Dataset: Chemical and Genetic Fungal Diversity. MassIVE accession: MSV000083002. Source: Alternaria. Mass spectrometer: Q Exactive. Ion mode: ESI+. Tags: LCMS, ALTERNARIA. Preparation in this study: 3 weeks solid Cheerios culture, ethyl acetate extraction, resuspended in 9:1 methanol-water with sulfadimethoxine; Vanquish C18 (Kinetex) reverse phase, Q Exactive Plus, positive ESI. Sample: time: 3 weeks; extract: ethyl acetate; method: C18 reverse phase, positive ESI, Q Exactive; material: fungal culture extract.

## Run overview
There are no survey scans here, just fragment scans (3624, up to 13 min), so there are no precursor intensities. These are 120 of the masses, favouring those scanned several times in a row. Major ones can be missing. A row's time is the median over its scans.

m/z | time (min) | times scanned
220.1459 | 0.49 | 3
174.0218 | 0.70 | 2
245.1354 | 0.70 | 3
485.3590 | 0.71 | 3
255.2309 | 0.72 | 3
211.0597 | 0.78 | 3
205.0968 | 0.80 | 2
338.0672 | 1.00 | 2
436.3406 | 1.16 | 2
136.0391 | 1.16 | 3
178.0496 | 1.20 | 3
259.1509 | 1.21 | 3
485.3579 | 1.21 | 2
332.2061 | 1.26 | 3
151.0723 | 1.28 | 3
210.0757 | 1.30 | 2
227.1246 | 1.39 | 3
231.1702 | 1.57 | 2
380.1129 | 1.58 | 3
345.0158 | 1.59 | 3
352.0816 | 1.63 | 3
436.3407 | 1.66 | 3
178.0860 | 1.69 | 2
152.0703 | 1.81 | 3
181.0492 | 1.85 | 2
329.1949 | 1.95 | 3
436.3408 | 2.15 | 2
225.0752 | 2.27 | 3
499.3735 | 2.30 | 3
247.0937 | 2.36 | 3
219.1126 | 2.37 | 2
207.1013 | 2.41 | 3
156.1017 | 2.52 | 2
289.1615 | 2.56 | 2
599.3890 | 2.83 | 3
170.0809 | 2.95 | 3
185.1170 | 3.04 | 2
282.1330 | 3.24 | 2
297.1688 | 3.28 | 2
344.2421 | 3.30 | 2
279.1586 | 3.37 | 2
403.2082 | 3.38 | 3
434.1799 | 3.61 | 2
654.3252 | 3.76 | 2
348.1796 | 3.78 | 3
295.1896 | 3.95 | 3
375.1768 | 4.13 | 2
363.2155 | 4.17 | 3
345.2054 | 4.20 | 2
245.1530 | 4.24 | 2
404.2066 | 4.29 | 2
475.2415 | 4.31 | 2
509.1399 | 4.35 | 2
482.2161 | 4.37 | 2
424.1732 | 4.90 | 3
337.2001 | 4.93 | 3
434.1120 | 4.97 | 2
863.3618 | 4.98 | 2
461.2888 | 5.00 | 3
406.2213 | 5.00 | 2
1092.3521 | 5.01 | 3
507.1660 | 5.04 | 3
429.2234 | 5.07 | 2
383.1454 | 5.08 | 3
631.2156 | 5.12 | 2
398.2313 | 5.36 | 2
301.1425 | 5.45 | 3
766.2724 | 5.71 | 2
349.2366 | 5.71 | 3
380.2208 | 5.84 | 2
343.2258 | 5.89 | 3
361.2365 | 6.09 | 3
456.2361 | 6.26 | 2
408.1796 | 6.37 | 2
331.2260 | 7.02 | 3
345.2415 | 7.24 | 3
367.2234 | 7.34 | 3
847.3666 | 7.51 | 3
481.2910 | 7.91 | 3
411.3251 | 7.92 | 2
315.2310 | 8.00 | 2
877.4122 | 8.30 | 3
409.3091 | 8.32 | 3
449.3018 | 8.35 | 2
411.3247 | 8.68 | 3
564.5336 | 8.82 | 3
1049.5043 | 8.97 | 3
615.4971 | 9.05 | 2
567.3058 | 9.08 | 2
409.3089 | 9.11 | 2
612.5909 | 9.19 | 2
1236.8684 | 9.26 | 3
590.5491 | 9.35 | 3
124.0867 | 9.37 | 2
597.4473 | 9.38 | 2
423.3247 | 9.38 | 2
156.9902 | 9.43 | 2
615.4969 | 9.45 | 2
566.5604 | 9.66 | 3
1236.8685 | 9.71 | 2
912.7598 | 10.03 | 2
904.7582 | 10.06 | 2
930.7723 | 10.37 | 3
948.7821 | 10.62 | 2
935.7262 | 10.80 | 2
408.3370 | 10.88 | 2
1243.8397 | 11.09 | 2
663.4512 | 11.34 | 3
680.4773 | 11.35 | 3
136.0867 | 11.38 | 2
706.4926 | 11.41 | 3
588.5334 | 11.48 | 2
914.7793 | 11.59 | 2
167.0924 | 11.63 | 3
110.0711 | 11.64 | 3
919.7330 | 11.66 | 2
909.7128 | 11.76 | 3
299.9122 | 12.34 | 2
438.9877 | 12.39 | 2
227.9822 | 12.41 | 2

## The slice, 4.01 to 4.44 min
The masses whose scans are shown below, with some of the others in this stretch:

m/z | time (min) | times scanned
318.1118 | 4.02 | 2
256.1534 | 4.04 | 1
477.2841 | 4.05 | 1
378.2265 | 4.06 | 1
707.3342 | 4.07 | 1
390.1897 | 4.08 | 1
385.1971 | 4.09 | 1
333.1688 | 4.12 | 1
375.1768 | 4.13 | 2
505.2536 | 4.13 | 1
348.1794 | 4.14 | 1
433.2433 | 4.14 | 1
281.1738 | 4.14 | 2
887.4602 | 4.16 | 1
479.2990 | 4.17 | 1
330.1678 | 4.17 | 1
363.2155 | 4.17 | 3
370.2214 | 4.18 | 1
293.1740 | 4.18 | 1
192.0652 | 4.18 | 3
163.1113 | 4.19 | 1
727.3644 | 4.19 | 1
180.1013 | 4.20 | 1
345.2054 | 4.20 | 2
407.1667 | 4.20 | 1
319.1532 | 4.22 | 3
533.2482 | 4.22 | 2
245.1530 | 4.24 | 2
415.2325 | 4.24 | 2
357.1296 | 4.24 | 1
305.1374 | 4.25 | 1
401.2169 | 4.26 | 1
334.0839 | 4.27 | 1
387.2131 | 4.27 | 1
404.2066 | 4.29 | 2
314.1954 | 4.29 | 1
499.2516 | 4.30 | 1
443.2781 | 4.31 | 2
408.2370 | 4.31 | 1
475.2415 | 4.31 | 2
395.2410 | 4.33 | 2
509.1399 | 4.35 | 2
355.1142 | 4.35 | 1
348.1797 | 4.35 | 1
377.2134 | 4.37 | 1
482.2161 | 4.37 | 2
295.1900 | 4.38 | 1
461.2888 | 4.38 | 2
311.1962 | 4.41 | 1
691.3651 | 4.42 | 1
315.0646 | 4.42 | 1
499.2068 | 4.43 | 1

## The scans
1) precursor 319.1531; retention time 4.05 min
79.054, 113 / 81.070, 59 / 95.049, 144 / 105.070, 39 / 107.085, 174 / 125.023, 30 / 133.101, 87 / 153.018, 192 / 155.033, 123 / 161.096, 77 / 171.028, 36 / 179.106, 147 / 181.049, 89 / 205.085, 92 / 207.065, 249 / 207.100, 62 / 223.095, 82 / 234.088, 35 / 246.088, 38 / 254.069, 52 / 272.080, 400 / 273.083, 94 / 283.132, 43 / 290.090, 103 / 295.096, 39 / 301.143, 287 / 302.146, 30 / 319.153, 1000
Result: C18H23O5+; most likely C18H22O5 as [M+H]+. No structure assigned. Estimated probability 0.92.
Fragment ions: 319.153: C18H23O5+ (precursor); 301.143: C18H21O4+ loss of H2O; 283.132: C18H19O3+ loss of 2 H2O; 207.100: C12H15O3+ loss of C6H8O2; 207.065: C11H11O4+ loss of C7H12O; 205.085: C12H13O3+ loss of C6H10O2; 181.049: C9H9O4+ loss of C9H14O; 179.106: C11H15O2+ loss of C7H8O3; 171.028: C7H7O5+ loss of C11H16; 161.096: C11H13O+ loss of C7H10O4; 155.033: C7H7O4+ loss of C11H16O; 153.018: C7H5O4+ loss of C11H18O; 133.101: C10H13+ loss of C8H10O5; 125.023: C6H5O3+ loss of C12H18O2; 107.085: C8H11+; 105.070: C8H9+; 95.049: C6H7O+; 81.070: C6H9+; 79.054: C6H7+

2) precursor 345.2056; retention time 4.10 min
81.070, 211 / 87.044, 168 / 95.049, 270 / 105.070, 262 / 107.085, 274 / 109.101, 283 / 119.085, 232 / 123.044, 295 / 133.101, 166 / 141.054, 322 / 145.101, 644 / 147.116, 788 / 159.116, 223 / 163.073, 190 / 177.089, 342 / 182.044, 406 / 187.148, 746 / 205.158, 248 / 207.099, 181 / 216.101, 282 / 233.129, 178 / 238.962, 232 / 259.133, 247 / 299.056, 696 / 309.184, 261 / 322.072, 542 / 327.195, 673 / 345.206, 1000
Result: Ion formula C21H29O4+; adduct and structure open. Estimated probability 1.00.
Fragment ions: 345.206: C21H29O4+ (precursor); 327.195: C21H27O3+ loss of H2O; 309.184: C21H25O2+ loss of 2 H2O; 259.133: C16H19O3+ loss of C5H10O; 205.158: C14H21O+ loss of C7H8O3; 187.148: C14H19+ loss of C7H10O4; 159.116: C12H15+ loss of C9H14O4; 147.116: C11H15+ loss of C10H14O4; 145.101: C11H13+; 141.054: C7H9O3+; 133.101: C10H13+; 123.044: C7H7O2+; 119.085: C9H11+; 109.101: C8H13+; 107.085: C8H11+; 105.070: C8H9+; 95.049: C6H7O+; 87.044: C4H7O2+; 81.070: C6H9+

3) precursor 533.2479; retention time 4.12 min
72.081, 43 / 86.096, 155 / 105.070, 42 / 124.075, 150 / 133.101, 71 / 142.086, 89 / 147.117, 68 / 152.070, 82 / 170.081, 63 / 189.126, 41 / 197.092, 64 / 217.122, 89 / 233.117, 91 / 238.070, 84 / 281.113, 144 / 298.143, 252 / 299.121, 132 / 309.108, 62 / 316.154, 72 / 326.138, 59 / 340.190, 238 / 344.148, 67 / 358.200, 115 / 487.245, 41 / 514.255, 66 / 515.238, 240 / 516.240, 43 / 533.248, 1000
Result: Best ion formula, uncertain: C27H37N2O9+. A better scan would help confirm this. Estimated probability 0.73.
Fragment ions: 533.248: C27H37N2O9+ (precursor); 515.238: C27H35N2O8+ loss of H2O; 358.200: C21H28NO4+ loss of C6H9NO5; 344.148: C19H22NO5+ loss of C8H15NO4; 340.190: C21H26NO3+ loss of C6H11NO6; 326.138: C19H20NO4+; 316.154: C18H22NO4+; 309.108: C14H17N2O6+; 298.143: C18H20NO3+; 281.113: C13H17N2O5+; 238.070: C11H12NO5+; 233.117: C14H17O3+; 217.122: C14H17O2+; 197.092: C9H13N2O3+; 170.081: C8H12NO3+; 152.070: C8H10NO2+; 147.117: C11H15+; 142.086: C7H12NO2+; 133.101: C10H13+; 124.075: C7H10NO+; 105.070: C8H9+; 86.096: C5H12N+; 72.081: C4H10N+

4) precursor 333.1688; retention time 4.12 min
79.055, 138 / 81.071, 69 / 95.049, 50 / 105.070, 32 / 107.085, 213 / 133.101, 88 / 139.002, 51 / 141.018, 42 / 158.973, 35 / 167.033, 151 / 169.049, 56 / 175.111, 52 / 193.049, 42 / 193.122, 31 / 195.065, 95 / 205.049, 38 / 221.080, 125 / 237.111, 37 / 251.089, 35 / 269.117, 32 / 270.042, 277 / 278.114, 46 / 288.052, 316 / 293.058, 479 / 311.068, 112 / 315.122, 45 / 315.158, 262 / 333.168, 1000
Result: C19H25O5+; most likely C19H24O5 as [M+H]+. No structure assigned. Estimated probability 0.71.
Fragment ions: 333.168: C19H25O5+ (precursor); 315.158: C19H23O4+ loss of H2O; 269.117: C17H17O3+; 237.111: C13H17O4+ loss of C6H8O; 221.080: C12H13O4+ loss of C7H12O; 205.049: C11H9O4+ loss of C8H16O; 195.065: C10H11O4+ loss of C9H14O; 193.122: C12H17O2+ loss of C7H8O3; 193.049: C10H9O4+ loss of C9H16O; 175.111: C12H15O+ loss of C7H10O4; 169.049: C8H9O4+ loss of C11H16O; 167.033: C8H7O4+ loss of C11H18O; 141.018: C6H5O4+ loss of C13H20O; 133.101: C10H13+; 107.085: C8H11+; 105.070: C8H9+; 95.049: C6H7O+; 81.071: C6H9+; 79.055: C6H7+

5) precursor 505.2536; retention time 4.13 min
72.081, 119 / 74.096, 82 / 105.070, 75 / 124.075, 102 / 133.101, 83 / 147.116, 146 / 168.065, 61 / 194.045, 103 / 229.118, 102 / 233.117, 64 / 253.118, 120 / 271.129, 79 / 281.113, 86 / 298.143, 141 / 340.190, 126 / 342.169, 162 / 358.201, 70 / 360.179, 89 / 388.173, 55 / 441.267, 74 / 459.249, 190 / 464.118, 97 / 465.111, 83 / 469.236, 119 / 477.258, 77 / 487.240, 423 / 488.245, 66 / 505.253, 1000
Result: Ion formula C26H37N2O8+; adduct and structure open. Estimated probability 0.98.
Fragment ions: 505.253: C26H37N2O8+ (precursor); 477.258: C25H37N2O7+ loss of CO; 459.249: C25H35N2O6+ loss of CH2O2; 388.173: C21H26NO6+ loss of C5H11NO2; 360.179: C20H26NO5+ loss of C6H11NO3; 358.201: C21H28NO4+ loss of C5H9NO4; 342.169: C20H24NO4+ loss of C6H13NO4; 340.190: C21H26NO3+ loss of C5H11NO5; 298.143: C18H20NO3+; 281.113: C13H17N2O5+; 271.129: C12H19N2O5+; 253.118: C12H17N2O4+; 233.117: C14H17O3+; 229.118: C10H17N2O4+; 194.045: C9H8NO4+; 168.065: C8H10NO3+; 147.116: C11H15+; 133.101: C10H13+; 124.075: C7H10NO+; 105.070: C8H9+; 74.096: C4H12N+; 72.081: C4H10N+

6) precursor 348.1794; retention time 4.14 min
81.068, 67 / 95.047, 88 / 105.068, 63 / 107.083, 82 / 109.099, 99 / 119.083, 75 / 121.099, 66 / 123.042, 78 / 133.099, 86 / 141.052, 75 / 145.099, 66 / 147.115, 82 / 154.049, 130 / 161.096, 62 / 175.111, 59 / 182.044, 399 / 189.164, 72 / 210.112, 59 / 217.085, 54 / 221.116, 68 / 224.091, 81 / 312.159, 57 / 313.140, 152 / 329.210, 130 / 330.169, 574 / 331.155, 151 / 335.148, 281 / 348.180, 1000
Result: Ion formula C19H26NO5+; adduct and structure open. A better scan would help confirm this.

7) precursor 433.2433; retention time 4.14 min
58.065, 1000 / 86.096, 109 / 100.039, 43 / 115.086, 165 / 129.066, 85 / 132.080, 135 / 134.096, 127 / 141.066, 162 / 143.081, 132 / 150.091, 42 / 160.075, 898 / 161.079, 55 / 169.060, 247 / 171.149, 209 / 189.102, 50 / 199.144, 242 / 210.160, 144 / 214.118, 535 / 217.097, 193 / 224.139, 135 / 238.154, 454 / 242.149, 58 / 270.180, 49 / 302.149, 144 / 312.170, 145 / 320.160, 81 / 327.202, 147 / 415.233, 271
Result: [M+H]+ of C22H32N4O5; a weak lead is CC(C)CC1NC(=O)C(C)N(C)C(=O)CNC(=O)C(C(O)c2ccccc2)N(C)C1=O or something close to it. Estimated probability 0.66.
Fragment ions: 415.233: C22H31N4O4+ loss of H2O; 327.202: C15H27N4O4+ loss of C7H6O; 320.160: C16H22N3O4+ loss of C6H11NO; 312.170: C18H22N3O2+ loss of C4H11NO3; 302.149: C16H20N3O3+ loss of C6H13NO2; 270.180: C13H24N3O3+ loss of C9H9NO2; 242.149: C11H20N3O3+ loss of C11H13NO2; 238.154: C12H20N3O2+ loss of C10H13NO3; 224.139: C11H18N3O2+; 217.097: C12H13N2O2+; 214.118: C9H16N3O3+; 210.160: C11H20N3O+; 199.144: C10H19N2O2+; 189.102: C11H13N2O+; 171.149: C9H19N2O+; 169.060: C7H9N2O3+; 160.075: C10H10NO+; 150.091: C9H12NO+; 143.081: C6H11N2O2+; 141.066: C6H9N2O2+; 134.096: C9H12N+; 132.080: C9H10N+; 129.066: C5H9N2O2+; 115.086: C5H11N2O+; 100.039: C4H6NO2+; 86.096: C5H12N+; 58.065: C3H8N+

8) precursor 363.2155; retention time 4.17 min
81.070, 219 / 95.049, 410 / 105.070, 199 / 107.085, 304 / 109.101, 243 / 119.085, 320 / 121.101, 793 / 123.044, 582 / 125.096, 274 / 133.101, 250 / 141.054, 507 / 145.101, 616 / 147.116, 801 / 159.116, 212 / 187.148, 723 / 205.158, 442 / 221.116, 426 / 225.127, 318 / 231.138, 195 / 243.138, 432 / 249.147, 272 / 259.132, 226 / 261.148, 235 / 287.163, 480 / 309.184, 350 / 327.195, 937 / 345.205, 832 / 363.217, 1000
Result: Ion formula C21H31O5+; adduct and structure open. Estimated probability 1.00.
Fragment ions: 363.217: C21H31O5+ (precursor); 345.205: C21H29O4+ loss of H2O; 327.195: C21H27O3+ loss of 2 H2O; 309.184: C21H25O2+ loss of 3 H2O; 287.163: C18H23O3+ loss of C3H8O2; 261.148: C16H21O3+ loss of C5H10O2; 259.132: C16H19O3+ loss of C5H12O2; 249.147: C15H21O3+ loss of C6H10O2; 243.138: C16H19O2+ loss of C5H12O3; 231.138: C15H19O2+ loss of C6H12O3; 221.116: C13H17O3+ loss of C8H14O2; 205.158: C14H21O+ loss of C7H10O4; 187.148: C14H19+ loss of C7H12O5; 159.116: C12H15+; 147.116: C11H15+; 145.101: C11H13+; 141.054: C7H9O3+; 133.101: C10H13+; 125.096: C8H13O+; 123.044: C7H7O2+; 121.101: C9H13+; 119.085: C9H11+; 109.101: C8H13+; 107.085: C8H11+; 105.070: C8H9+; 95.049: C6H7O+; 81.070: C6H9+

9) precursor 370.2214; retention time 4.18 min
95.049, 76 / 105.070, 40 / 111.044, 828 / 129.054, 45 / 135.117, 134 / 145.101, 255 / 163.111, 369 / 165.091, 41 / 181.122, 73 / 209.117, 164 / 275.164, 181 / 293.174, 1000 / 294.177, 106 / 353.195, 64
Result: C19H32NO6+; most likely C19H28O6 as [M+NH4]+. No structure assigned. Estimated probability 1.00.
Fragment ions: 353.195: C19H29O6+ loss of NH3; 293.174: C17H25O4+ loss of C2H7NO2; 275.164: C17H23O3+; 209.117: C12H17O3+ loss of C7H15NO3; 181.122: C11H17O2+ loss of C8H15NO4; 165.091: C10H13O2+; 163.111: C11H15O+; 145.101: C11H13+; 135.117: C10H15+; 129.054: C6H9O3+; 111.044: C6H7O2+; 105.070: C8H9+; 95.049: C6H7O+

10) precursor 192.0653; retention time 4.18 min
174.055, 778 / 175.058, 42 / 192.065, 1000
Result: Ion formula C10H10NO3+; adduct and structure open. Estimated probability 1.00.
Fragment ions: 192.065: C10H10NO3+ (precursor); 174.055: C10H8NO2+ loss of H2O

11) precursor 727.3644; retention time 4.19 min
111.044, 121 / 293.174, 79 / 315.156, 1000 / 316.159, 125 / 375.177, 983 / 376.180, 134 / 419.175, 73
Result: Comes out with scan 9, and together they fit one molecule, C19H28O6, as [M+NH4]+ there and [2M+Na]+ here. So this ion is probably C38H56NaO12+.
Fragment ions: 375.177: C19H28NaO6+; 315.156: C17H24NaO4+; 293.174: C17H25O4+; 111.044: C6H7O2+

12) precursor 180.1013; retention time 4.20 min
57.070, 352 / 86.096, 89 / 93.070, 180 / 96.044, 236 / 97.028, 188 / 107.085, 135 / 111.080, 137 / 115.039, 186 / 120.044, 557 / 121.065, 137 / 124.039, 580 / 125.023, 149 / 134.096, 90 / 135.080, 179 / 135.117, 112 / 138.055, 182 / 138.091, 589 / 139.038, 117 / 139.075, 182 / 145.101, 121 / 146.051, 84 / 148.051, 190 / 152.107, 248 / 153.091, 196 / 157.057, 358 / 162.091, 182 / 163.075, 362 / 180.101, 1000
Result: Best ion formula, uncertain: C10H14NO2+. Estimated probability 0.87.
Fragment ions: 180.101: C10H14NO2+ (precursor); 163.075: C10H11O2+ loss of NH3; 162.091: C10H12NO+ loss of H2O; 153.091: C9H13O2+ loss of HCN; 152.107: C9H14NO+ loss of CO; 148.051: C9H8O2+•; 139.075: C8H11O2+ loss of C2H3N; 138.091: C8H12NO+ loss of C2H2O; 138.055: C7H8NO2+ loss of C3H6; 135.080: C9H11O+ loss of CH3NO; 134.096: C9H12N+ loss of CH2O2; 124.039: C6H6NO2+ loss of C4H8; 121.065: C8H9O+ loss of C2H5NO; 120.044: C7H6NO+ loss of C3H8O; 111.080: C7H11O+ loss of C3H3NO; 107.085: C8H11+ loss of C2H3NO2; 97.028: C5H5O2+ loss of C5H9N; 96.044: C5H6NO+ loss of C5H8O; 93.070: C7H9+ loss of C3H5NO2; 57.070: C4H9+ loss of C6H5NO2

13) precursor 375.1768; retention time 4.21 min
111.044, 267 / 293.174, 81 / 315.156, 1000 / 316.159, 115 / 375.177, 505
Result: Elutes with scan 9, and together they fit one molecule, C19H28O6, as [M+NH4]+ there and [M+Na]+ here. The ion is then C19H28NaO6+.
Structure candidates for C19H28O6 [M+Na]+, most likely first: CC(=O)OCC12OC3C=C(C)C(O)CC3(C)C1(C)CCC2OC(C)=O 8%; C=CC(C)C(=O)C=C(CCC(=C)COC(C)=O)C(C)(O)COC(C)=O 3%; something else 89%
Fragment ions: 375.177: C19H28NaO6+ (precursor); 315.156: C17H24NaO4+ loss of C2H4O2; 293.174: C17H25O4+ loss of C2H3NaO2; 111.044: C6H7O2+

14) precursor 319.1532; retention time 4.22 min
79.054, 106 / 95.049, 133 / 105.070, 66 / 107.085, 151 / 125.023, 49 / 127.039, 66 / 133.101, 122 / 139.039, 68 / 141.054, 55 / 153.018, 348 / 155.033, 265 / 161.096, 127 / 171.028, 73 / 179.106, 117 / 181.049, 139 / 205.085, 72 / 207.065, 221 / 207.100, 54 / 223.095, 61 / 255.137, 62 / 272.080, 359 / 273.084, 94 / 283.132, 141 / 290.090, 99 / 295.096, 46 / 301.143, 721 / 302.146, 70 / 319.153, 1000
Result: C18H23O5+; most likely C18H22O5 as [M+H]+. No structure assigned. Estimated probability 0.91.
Fragment ions: 319.153: C18H23O5+ (precursor); 301.143: C18H21O4+ loss of H2O; 283.132: C18H19O3+ loss of 2 H2O; 255.137: C17H19O2+ loss of CH2O2 + H2O; 223.095: C12H15O4+ loss of C6H8O; 207.065: C11H11O4+ loss of C7H12O; 205.085: C12H13O3+ loss of C6H10O2; 181.049: C9H9O4+ loss of C9H14O; 179.106: C11H15O2+ loss of C7H8O3; 171.028: C7H7O5+ loss of C11H16; 161.096: C11H13O+ loss of C7H10O4; 155.033: C7H7O4+ loss of C11H16O; 153.018: C7H5O4+ loss of C11H18O; 141.054: C7H9O3+ loss of C11H14O2; 139.039: C7H7O3+ loss of C11H16O2; 133.101: C10H13+ loss of C8H10O5; 127.039: C6H7O3+ loss of C12H16O2; 125.023: C6H5O3+ loss of C12H18O2; 107.085: C8H11+; 105.070: C8H9+; 95.049: C6H7O+; 79.054: C6H7+

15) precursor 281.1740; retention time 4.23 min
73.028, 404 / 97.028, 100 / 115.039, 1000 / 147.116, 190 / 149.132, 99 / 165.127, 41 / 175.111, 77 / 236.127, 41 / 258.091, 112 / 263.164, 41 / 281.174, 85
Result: Ion formula C16H25O4+; adduct and structure open. Estimated probability 0.99.
Fragment ions: 281.174: C16H25O4+ (precursor); 263.164: C16H23O3+ loss of H2O; 175.111: C12H15O+ loss of C4H10O3; 165.127: C11H17O+ loss of C5H8O3; 149.132: C11H17+ loss of C5H8O4; 147.116: C11H15+ loss of C5H10O4; 115.039: C5H7O3+ loss of C11H18O; 97.028: C5H5O2+ loss of C11H20O2; 73.028: C3H5O2+

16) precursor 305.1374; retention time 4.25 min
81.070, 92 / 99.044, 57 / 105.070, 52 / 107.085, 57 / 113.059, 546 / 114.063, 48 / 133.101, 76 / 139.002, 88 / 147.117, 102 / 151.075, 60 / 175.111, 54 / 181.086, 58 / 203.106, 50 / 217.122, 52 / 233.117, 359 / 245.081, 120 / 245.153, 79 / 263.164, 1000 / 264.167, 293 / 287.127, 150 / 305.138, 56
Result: C17H21O5+; most likely C17H20O5 as [M+H]+. No structure assigned. Some main peaks are unassigned, so the spectrum may be mixed.

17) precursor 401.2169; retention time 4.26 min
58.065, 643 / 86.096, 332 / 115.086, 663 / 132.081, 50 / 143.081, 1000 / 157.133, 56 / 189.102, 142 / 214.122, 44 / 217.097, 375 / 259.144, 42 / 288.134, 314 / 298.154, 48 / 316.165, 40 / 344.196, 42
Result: [M+H]+ of C21H28N4O4; a weak lead is CC(C)CC1NC(=O)C(C)N(C)C(=O)CNC(=O)C(=Cc2ccccc2)NC1=O or something close to it. Estimated probability 0.51.
Structure candidates for C21H28N4O4 [M+H]+, most likely first: CC(C)CC1NC(=O)C(C)N(C)C(=O)CNC(=O)C(=Cc2ccccc2)NC1=O 28%; something else 72%
Fragment ions: 344.196: C19H26N3O3+ loss of C2H3NO; 316.165: C17H22N3O3+ loss of C4H7NO; 298.154: C17H20N3O2+ loss of C4H9NO2; 288.134: C15H18N3O3+ loss of C6H11NO; 259.144: C15H19N2O2+ loss of C6H10N2O2; 217.097: C12H13N2O2+ loss of C9H16N2O2; 214.122: C14H16NO+ loss of C7H13N3O3; 189.102: C11H13N2O+; 157.133: C8H17N2O+; 143.081: C6H11N2O2+; 132.081: C9H10N+; 115.086: C5H11N2O+; 86.096: C5H12N+; 58.065: C3H8N+

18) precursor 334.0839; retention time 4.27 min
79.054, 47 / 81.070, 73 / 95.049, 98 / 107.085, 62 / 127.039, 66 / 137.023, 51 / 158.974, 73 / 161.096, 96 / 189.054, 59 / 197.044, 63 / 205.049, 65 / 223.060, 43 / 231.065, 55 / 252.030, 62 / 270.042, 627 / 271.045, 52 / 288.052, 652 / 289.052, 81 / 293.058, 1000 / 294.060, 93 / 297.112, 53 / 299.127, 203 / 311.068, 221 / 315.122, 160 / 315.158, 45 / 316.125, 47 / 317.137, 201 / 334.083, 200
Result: Reads as metal adduct ion. Estimated probability 0.63.

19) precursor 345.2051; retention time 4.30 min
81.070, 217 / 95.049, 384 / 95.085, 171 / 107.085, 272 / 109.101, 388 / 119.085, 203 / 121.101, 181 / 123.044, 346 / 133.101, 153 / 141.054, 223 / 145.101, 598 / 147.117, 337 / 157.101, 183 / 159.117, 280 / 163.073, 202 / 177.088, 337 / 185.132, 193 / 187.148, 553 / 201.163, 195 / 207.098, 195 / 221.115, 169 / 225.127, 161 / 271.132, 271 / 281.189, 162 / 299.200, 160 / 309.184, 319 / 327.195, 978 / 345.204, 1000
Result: Ion formula C21H29O4+; adduct and structure open. Estimated probability 1.00.
Fragment ions: 345.204: C21H29O4+ (precursor); 327.195: C21H27O3+ loss of H2O; 309.184: C21H25O2+ loss of 2 H2O; 299.200: C20H27O2+ loss of CH2O2; 281.189: C20H25O+ loss of CH2O2 + H2O; 271.132: C17H19O3+ loss of C4H10O; 225.127: C16H17O+ loss of C5H12O3; 201.163: C15H21+ loss of C6H8O4; 187.148: C14H19+ loss of C7H10O4; 185.132: C14H17+ loss of C7H12O4; 159.117: C12H15+ loss of C9H14O4; 157.101: C12H13+ loss of C9H16O4; 147.117: C11H15+ loss of C10H14O4; 145.101: C11H13+; 141.054: C7H9O3+; 133.101: C10H13+; 123.044: C7H7O2+; 121.101: C9H13+; 119.085: C9H11+; 109.101: C8H13+; 107.085: C8H11+; 95.085: C7H11+; 95.049: C6H7O+; 81.070: C6H9+

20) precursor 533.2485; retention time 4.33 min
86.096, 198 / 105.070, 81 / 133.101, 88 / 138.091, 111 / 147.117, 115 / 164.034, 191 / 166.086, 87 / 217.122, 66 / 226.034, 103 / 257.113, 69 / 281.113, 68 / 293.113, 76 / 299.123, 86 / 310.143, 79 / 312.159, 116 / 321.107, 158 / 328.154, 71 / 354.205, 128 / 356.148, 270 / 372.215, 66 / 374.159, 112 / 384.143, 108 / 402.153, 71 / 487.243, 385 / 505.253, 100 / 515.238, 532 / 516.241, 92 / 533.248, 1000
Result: C27H37N2O9+; most likely C27H36N2O9 as [M+H]+. No structure assigned. Estimated probability 0.78.
Fragment ions: 533.248: C27H37N2O9+ (precursor); 515.238: C27H35N2O8+ loss of H2O; 505.253: C26H37N2O8+ loss of CO; 487.243: C26H35N2O7+ loss of CH2O2; 402.153: C21H24NO7+ loss of C6H13NO2; 384.143: C21H22NO6+ loss of C6H15NO3; 374.159: C20H24NO6+ loss of C7H13NO3; 372.215: C22H30NO4+ loss of C5H7NO5; 356.148: C20H22NO5+ loss of C7H15NO4; 354.205: C22H28NO3+ loss of C5H9NO6; 328.154: C19H22NO4+; 321.107: C15H17N2O6+; 312.159: C19H22NO3+; 310.143: C19H20NO3+; 299.123: C13H19N2O6+; 293.113: C14H17N2O5+; 281.113: C13H17N2O5+; 257.113: C11H17N2O5+; 226.034: C9H8NO6+; 217.122: C14H17O2+; 166.086: C9H12NO2+; 164.034: C8H6NO3+; 147.117: C11H15+; 138.091: C8H12NO+; 133.101: C10H13+; 105.070: C8H9+; 86.096: C5H12N+

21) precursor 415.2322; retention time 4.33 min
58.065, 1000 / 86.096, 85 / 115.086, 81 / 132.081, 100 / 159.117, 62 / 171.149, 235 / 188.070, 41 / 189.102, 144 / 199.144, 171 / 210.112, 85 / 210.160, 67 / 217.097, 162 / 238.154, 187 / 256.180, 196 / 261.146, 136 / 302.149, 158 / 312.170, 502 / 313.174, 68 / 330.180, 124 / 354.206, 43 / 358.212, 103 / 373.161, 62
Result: Level 3: C22H30N4O4 | [M+H]+ | Tentoxin or isomer | CC(C)CC1NC(=O)C(C)N(C)C(=O)CNC(=O)C(=Cc2ccccc2)N(C)C1=O.
Fragment ions: 358.212: C20H28N3O3+ loss of C2H3NO; 330.180: C18H24N3O3+ loss of C4H7NO; 312.170: C18H22N3O2+ loss of C4H9NO2; 302.149: C16H20N3O3+ loss of C6H11NO; 256.180: C16H22N3+ loss of C6H9NO4; 238.154: C12H20N3O2+ loss of C10H11NO2; 217.097: C12H13N2O2+ loss of C10H18N2O2; 210.160: C11H20N3O+; 199.144: C10H19N2O2+; 189.102: C11H13N2O+; 188.070: C11H10NO2+; 171.149: C9H19N2O+; 132.081: C9H10N+; 115.086: C5H11N2O+; 86.096: C5H12N+; 58.065: C3H8N+

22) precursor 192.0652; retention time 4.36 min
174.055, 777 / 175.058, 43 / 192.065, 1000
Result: Ion formula C10H10NO3+; adduct and structure open. Estimated probability 1.00.
Fragment ions: 192.065: C10H10NO3+ (precursor); 174.055: C10H8NO2+ loss of H2O

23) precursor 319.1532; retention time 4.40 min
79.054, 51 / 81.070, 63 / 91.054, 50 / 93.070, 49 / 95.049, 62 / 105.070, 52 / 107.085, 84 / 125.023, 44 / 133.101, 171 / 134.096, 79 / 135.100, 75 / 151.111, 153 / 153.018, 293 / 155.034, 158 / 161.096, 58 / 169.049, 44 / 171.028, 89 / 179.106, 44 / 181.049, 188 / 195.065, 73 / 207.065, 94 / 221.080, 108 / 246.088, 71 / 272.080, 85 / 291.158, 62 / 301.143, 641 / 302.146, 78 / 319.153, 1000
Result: Ion formula C18H23O5+; adduct and structure open. Estimated probability 1.00.
Fragment ions: 319.153: C18H23O5+ (precursor); 301.143: C18H21O4+ loss of H2O; 291.158: C17H23O4+ loss of CO; 246.088: C14H14O4+•; 221.080: C12H13O4+ loss of C6H10O; 207.065: C11H11O4+ loss of C7H12O; 195.065: C10H11O4+ loss of C8H12O; 181.049: C9H9O4+ loss of C9H14O; 179.106: C11H15O2+ loss of C7H8O3; 171.028: C7H7O5+ loss of C11H16; 169.049: C8H9O4+ loss of C10H14O; 161.096: C11H13O+ loss of C7H10O4; 155.034: C7H7O4+ loss of C11H16O; 153.018: C7H5O4+ loss of C11H18O; 151.111: C10H15O+ loss of C8H8O4; 133.101: C10H13+ loss of C8H10O5; 125.023: C6H5O3+ loss of C12H18O2; 107.085: C8H11+; 105.070: C8H9+; 95.049: C6H7O+; 93.070: C7H9+; 91.054: C7H7+; 81.070: C6H9+; 79.054: C6H7+

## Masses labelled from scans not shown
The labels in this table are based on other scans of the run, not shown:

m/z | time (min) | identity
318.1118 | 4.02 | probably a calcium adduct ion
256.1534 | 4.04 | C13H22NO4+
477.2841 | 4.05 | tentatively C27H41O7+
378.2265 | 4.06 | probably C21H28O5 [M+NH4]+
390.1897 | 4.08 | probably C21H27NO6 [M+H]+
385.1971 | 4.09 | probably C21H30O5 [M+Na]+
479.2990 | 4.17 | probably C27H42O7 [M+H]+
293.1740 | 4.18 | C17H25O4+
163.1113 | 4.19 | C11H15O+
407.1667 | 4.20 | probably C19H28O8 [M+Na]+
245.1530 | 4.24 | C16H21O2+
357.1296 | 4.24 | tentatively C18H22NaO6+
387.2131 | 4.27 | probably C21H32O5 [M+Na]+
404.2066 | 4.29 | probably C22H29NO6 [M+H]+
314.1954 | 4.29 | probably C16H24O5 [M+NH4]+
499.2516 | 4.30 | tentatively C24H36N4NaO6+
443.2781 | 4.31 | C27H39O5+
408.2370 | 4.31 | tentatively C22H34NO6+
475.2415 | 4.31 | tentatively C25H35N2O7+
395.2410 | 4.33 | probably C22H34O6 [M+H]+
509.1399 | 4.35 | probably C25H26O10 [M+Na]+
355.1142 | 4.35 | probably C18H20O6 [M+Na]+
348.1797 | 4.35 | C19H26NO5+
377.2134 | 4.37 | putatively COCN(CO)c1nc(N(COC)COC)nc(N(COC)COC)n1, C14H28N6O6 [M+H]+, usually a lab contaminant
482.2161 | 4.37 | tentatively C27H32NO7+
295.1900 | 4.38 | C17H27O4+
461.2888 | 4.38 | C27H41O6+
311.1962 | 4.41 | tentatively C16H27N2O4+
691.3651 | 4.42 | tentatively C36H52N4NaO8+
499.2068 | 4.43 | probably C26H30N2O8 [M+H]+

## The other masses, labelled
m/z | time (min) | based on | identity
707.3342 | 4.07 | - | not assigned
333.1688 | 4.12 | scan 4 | probably C19H24O5 [M+H]+
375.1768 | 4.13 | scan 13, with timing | probably [M+Na]+ of the molecule that gives 370.2214 (C19H28O6)
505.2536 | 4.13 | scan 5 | C26H37N2O8+
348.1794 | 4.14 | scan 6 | probably C19H26NO5+
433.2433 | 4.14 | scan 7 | tentatively CC(C)CC1NC(=O)C(C)N(C)C(=O)CNC(=O)C(C(O)c2ccccc2)N(C)C1=O or an isomer, C22H32N4O5 [M+H]+
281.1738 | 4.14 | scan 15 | C16H25O4+
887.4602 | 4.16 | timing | probably [2M+Na]+ of the molecule that gives 433.2433 (C22H32N4O5)
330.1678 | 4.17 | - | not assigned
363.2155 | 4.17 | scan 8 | C21H31O5+
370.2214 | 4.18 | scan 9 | probably C19H28O6 [M+NH4]+
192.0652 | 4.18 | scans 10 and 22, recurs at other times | C10H10NO3+ (perhaps background, or a peak's tail)
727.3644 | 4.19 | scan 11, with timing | probably [2M+Na]+ of the molecule that gives 370.2214 (C19H28O6)
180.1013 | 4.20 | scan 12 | tentatively C10H14NO2+
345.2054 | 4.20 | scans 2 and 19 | C21H29O4+
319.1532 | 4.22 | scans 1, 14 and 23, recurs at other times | probably C18H22O5 [M+H]+ (perhaps background, or a peak's tail)
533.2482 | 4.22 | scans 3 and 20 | probably C27H36N2O9 [M+H]+
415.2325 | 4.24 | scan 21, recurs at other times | tentatively Tentoxin or an isomer, C22H30N4O4 [M+H]+ (perhaps background, or a peak's tail)
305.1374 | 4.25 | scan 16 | probably C17H20O5 [M+H]+ (the spectrum may be mixed)
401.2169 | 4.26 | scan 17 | tentatively CC(C)CC1NC(=O)C(C)N(C)C(=O)CNC(=O)C(=Cc2ccccc2)NC1=O or an isomer, C21H28N4O4 [M+H]+
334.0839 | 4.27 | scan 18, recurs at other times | probably a metal adduct ion (perhaps background, or a peak's tail)
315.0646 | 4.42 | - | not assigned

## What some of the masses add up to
- At 4.14 min, 2 masses probably come from one molecule, tentatively CC(C)CC1NC(=O)C(C)N(C)C(=O)CNC(=O)C(C(O)c2ccccc2)N(C)C1=O or an isomer (C22H32N4O5): 433.2433 [M+H]+ and 887.4602 [2M+Na]+.
- At 4.18 min, 3 masses probably come from one molecule, C19H28O6: 370.2214 [M+NH4]+, 375.1768 [M+Na]+ and 727.3644 [2M+Na]+.